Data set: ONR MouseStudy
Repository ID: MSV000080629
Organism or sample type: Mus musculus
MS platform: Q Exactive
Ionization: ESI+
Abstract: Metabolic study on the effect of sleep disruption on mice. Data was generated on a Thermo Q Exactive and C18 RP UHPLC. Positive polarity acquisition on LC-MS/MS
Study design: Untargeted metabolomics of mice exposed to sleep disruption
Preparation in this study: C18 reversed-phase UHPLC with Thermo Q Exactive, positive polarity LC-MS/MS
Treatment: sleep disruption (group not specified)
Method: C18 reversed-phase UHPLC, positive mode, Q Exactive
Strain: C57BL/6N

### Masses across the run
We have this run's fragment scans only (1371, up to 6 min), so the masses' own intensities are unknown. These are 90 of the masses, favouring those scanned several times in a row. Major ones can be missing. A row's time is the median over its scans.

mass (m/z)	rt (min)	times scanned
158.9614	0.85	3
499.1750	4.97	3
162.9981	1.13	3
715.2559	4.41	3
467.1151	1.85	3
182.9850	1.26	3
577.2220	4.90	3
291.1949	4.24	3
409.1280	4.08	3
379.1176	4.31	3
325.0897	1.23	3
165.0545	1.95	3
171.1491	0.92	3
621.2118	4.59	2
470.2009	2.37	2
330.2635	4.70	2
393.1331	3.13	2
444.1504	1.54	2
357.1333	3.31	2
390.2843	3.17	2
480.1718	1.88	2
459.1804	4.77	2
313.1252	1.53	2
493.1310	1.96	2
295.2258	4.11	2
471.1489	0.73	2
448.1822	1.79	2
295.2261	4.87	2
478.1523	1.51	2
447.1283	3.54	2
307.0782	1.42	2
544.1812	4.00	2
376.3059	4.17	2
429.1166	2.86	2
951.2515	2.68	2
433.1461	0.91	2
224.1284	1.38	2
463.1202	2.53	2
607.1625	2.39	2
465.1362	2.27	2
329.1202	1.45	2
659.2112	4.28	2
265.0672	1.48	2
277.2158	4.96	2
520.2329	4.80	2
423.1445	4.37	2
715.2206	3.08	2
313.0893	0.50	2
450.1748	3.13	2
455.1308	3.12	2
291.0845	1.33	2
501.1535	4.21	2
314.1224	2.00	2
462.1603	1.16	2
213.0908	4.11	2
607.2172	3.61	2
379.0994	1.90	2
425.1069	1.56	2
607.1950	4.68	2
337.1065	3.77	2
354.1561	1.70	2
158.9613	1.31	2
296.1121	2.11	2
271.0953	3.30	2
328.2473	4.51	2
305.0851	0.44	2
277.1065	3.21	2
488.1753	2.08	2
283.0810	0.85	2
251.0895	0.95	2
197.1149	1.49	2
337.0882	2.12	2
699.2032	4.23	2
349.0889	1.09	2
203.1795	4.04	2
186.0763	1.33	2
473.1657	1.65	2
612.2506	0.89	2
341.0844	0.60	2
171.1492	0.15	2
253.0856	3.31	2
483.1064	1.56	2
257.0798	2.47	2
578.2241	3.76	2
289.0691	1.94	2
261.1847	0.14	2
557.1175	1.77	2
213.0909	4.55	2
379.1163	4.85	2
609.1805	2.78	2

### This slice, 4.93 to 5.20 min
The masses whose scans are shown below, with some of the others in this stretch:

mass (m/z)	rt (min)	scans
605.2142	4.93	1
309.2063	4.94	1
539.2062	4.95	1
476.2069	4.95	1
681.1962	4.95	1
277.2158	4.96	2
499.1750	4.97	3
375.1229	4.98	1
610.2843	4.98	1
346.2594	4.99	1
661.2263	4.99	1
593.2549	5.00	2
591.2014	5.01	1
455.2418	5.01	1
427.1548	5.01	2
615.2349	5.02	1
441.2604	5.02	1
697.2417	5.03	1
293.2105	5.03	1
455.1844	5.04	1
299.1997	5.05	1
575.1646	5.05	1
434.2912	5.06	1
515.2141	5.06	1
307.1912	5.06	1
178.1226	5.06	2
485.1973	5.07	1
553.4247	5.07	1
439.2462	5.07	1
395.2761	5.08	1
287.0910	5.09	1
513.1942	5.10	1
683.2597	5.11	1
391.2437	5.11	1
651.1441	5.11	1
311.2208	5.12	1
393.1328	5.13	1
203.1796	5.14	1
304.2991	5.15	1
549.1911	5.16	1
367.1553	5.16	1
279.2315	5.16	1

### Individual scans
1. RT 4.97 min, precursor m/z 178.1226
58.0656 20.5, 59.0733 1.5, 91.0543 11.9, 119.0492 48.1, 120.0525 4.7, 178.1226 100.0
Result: The ion is C11H16NO+. Likely class: Benzene and substituted derivatives.
Assigned peaks:
- 178.1226 = C11H16NO+ precursor
- 119.0492 = C8H7O+ (loss of C3H9N)
- 91.0543 = C7H7+ (loss of C4H9NO)
- 58.0656 = C3H8N+
Structure candidates for C11H16NO [M]+, most likely first:
- (3-formylphenyl)methyl-trimethylazanium, C[N+](C)(C)Cc1cccc(C=O)c1: 34%
- (2-formylphenyl)methyl-trimethylazanium, C[N+](C)(C)Cc1ccccc1C=O: 27%
- trimethyl(phenacyl)azanium, C[N+](C)(C)CC(=O)c1ccccc1: 16%
- (4-formylphenyl)methyl-trimethylazanium, C[N+](C)(C)Cc1ccc(C=O)cc1: 4%
- none of these: 19%

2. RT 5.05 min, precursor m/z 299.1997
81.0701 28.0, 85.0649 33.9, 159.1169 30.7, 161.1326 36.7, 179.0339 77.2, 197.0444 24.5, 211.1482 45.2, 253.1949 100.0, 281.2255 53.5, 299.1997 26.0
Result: The ion is C20H27O2+.
Assigned peaks:
- 299.1997 = C20H27O2+ precursor
- 253.1949 = C19H25+ (loss of CH2O2)
- 211.1482 = C16H19+ (loss of C4H8O2)
- 161.1326 = C12H17+
- 159.1169 = C12H15+
- 85.0649 = C5H9O+
- 81.0701 = C6H9+

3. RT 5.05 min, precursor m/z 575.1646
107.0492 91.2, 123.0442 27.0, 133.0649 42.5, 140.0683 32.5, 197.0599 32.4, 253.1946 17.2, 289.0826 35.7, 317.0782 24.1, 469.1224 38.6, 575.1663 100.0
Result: No confident formula. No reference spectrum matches.

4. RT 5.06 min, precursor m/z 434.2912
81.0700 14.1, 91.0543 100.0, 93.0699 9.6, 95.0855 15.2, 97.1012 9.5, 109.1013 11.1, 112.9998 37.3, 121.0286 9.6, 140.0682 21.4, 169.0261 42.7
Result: Ion formula probably C25H40NO5+.
Assigned peaks:
- 121.0286 = C7H5O2+
- 109.1013 = C8H13+
- 97.1012 = C7H13+
- 95.0855 = C7H11+
- 93.0699 = C7H9+
- 91.0543 = C7H7+
- 81.0700 = C6H9+

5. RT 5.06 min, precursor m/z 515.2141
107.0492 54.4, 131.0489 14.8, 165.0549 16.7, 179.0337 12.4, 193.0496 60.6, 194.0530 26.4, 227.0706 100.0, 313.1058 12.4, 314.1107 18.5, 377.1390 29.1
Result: No confident formula. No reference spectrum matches.

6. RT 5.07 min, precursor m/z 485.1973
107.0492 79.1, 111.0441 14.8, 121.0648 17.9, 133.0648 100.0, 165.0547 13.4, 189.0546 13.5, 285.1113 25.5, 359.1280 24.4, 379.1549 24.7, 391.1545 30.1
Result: C30H29O6+; most likely C30H28O6 as [M+H]+. No structure assigned.
Assigned peaks:
- 391.1545 = C24H23O5+ (loss of C6H6O)
- 379.1549 = C23H23O5+
- 359.1280 = C23H19O4+
- 285.1113 = C17H17O4+
- 189.0546 = C11H9O3+
- 165.0547 = C9H9O3+
- 133.0648 = C9H9O+
- 121.0648 = C8H9O+
- 111.0441 = C6H7O2+
- 107.0492 = C7H7O+
Structure candidates for C30H28O6 [M+H]+, most likely first:
- diuvaretin, COc1c(Cc2ccccc2O)c(O)c(Cc2ccccc2O)c(O)c1C(=O)CCc1ccccc1: 48%
- Angoluvarin, COc1cc(O)c(Cc2cc(Cc3ccccc3O)ccc2O)c(O)c1C(=O)CCc1ccccc1: 9%
- none of these: 43%

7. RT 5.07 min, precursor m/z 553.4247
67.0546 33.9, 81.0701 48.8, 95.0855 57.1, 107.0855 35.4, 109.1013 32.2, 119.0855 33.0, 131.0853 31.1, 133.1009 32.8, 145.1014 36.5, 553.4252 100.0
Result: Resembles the [M+H]+ spectrum of Panaxatriol (CC1(C)CCCC(C)(C2CCC3(C)C2C(O)CC2C4(C)CCC(O)C(C)(C)C4C(O)CC23C)O1, m/z 477.3938); the precursor differs by +C6H4. Likely C36H56O4, observed as [M+H]+. The link is tentative.
Assigned peaks:
- 553.4252 = C36H57O4+ precursor
- 145.1014 = C11H13+
- 133.1009 = C10H13+
- 131.0853 = C10H11+
- 119.0855 = C9H11+
- 109.1013 = C8H13+
- 107.0855 = C8H11+
- 95.0855 = C7H11+
- 81.0701 = C6H9+
- 67.0546 = C5H7+

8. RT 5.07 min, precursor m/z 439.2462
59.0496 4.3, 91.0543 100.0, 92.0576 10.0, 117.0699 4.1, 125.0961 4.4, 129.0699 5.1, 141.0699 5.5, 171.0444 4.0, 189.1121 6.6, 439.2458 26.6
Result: Fragments with one fitting formula: 141.0699 C11H9+, 129.0699 C10H9+, 91.0543 C7H7+. No confident formula. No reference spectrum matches.

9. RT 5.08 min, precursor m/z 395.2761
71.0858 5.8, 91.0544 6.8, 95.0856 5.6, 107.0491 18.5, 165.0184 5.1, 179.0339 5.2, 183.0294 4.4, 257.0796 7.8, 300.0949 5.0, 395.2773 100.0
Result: C21H40NaO5+; most likely C21H40O5 as [M+Na]+. No structure assigned. A better scan would help confirm this.
Assigned peaks:
- 395.2773 = C21H40NaO5+ precursor
- 107.0491 = C7H7O+
- 95.0856 = C7H11+
- 91.0544 = C7H7+
- 71.0858 = C5H11+

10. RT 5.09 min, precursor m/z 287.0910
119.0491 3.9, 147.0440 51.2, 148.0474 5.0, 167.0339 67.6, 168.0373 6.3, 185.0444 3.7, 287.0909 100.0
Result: Neutral formula C16H14O5 ([M+H]+); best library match Sakuranetin, SMILES COc1cc(O)c2c(c1)OC(c1ccc(O)cc1)CC2=O. Compound class: Phenylpropanoids and polyketides > Flavonoids.
Assigned peaks:
- 287.0909 = C16H15O5+ precursor
- 167.0339 = C8H7O4+
- 119.0491 = C8H7O+

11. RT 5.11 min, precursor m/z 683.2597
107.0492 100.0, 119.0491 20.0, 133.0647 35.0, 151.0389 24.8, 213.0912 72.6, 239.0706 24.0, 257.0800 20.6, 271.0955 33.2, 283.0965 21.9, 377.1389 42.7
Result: No confident formula. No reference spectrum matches.

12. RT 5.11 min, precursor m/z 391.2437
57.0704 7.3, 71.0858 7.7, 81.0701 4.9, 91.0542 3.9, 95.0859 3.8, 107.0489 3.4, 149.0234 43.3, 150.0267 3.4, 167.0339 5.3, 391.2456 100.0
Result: C21H36NaO5+; most likely C21H36O5 as [M+Na]+. No structure assigned. A better scan would help confirm this.
Assigned peaks:
- 391.2456 = C21H36NaO5+ precursor
- 167.0339 = C8H7O4+
- 149.0234 = C8H5O3+
- 107.0489 = C7H7O+
- 95.0859 = C7H11+
- 91.0542 = C7H7+
- 81.0701 = C6H9+
- 71.0858 = C5H11+
- 57.0704 = C4H9+

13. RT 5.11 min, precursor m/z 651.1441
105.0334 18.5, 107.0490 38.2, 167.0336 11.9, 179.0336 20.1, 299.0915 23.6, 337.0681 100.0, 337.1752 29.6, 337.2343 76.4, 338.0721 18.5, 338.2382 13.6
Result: No confident formula. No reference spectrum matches.

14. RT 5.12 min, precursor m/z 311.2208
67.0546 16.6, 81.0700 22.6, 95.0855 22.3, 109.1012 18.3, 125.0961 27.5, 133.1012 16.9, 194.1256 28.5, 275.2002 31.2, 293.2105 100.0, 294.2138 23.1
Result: The ion is C18H31O4+.
Assigned peaks:
- 293.2105 = C18H29O3+ (loss of H2O)
- 275.2002 = C18H27O2+ (loss of 2 H2O)
- 133.1012 = C10H13+
- 125.0961 = C8H13O+
- 109.1012 = C8H13+
- 95.0855 = C7H11+
- 81.0700 = C6H9+
- 67.0546 = C5H7+

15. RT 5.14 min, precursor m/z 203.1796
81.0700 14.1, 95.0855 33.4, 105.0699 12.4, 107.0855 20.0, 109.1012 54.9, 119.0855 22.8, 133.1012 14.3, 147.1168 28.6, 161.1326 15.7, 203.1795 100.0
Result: The ion is C15H23+.
Assigned peaks:
- 203.1795 = C15H23+ precursor
- 161.1326 = C12H17+ (loss of C3H6)
- 147.1168 = C11H15+ (loss of C4H8)
- 133.1012 = C10H13+ (loss of C5H10)
- 119.0855 = C9H11+ (loss of C6H12)
- 109.1012 = C8H13+ (loss of C7H10)
- 107.0855 = C8H11+ (loss of C7H12)
- 105.0699 = C8H9+ (loss of C7H14)
- 95.0855 = C7H11+
- 81.0700 = C6H9+

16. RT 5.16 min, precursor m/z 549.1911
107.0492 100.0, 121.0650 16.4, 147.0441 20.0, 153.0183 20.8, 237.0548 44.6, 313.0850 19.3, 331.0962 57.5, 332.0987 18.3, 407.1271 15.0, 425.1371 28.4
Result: No confident formula. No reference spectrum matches.

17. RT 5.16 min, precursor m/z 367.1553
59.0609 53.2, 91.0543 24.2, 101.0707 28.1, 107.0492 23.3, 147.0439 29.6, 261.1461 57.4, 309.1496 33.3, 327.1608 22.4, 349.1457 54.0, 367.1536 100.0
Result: Losses from the precursor: H2O to 349.1457. Fragments with one fitting formula: 101.0707 C4H9N2O+, 91.0543 C7H7+, 59.0609 C2H7N2+. Candidate ion formulas, none certain: C15H23N6O3S+, score 0.10. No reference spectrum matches.

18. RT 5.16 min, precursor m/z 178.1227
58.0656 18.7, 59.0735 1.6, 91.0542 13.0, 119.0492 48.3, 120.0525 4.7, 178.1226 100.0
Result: The ion is C11H16NO+. Likely class: Benzene and substituted derivatives.
Assigned peaks:
- 178.1226 = C11H16NO+ precursor
- 119.0492 = C8H7O+ (loss of C3H9N)
- 91.0542 = C7H7+ (loss of C4H9NO)
- 58.0656 = C3H8N+
Structure candidates for C11H16NO [M]+, most likely first:
- (3-formylphenyl)methyl-trimethylazanium, C[N+](C)(C)Cc1cccc(C=O)c1: 34%
- (2-formylphenyl)methyl-trimethylazanium, C[N+](C)(C)Cc1ccccc1C=O: 27%
- trimethyl(phenacyl)azanium, C[N+](C)(C)CC(=O)c1ccccc1: 16%
- (4-formylphenyl)methyl-trimethylazanium, C[N+](C)(C)Cc1ccc(C=O)cc1: 4%
- none of these: 19%

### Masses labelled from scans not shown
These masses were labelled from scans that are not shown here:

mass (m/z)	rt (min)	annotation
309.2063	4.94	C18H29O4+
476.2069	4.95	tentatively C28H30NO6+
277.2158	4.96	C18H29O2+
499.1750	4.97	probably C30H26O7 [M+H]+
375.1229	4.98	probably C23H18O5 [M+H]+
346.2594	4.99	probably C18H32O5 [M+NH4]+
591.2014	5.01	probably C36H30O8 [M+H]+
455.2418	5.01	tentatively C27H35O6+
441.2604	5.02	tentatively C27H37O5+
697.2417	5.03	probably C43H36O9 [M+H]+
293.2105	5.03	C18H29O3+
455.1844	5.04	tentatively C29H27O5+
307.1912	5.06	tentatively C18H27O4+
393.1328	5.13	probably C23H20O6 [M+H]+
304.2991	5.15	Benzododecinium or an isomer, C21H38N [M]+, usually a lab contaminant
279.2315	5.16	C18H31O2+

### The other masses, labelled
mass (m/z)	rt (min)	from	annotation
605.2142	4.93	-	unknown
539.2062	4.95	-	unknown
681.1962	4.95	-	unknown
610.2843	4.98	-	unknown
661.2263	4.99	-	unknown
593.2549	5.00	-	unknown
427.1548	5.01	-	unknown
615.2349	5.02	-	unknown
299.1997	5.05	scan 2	C20H27O2+
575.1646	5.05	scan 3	unknown
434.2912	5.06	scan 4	tentatively C25H40NO5+
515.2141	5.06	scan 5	unknown
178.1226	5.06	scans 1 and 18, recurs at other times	C11H16NO+ (perhaps background, or a peak's tail)
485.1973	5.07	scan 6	probably C30H28O6 [M+H]+
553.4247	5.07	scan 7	probably C36H56O4 [M+H]+
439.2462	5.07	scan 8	unknown
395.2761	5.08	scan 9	probably C21H40O5 [M+Na]+
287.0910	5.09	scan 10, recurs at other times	putatively Sakuranetin, C16H14O5 [M+H]+ (perhaps background, or a peak's tail)
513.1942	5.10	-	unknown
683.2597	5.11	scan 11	unknown
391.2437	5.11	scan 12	probably C21H36O5 [M+Na]+
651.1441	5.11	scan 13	unknown
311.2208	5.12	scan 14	C18H31O4+
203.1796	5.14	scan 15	C15H23+
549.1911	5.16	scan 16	unknown
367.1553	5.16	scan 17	unknown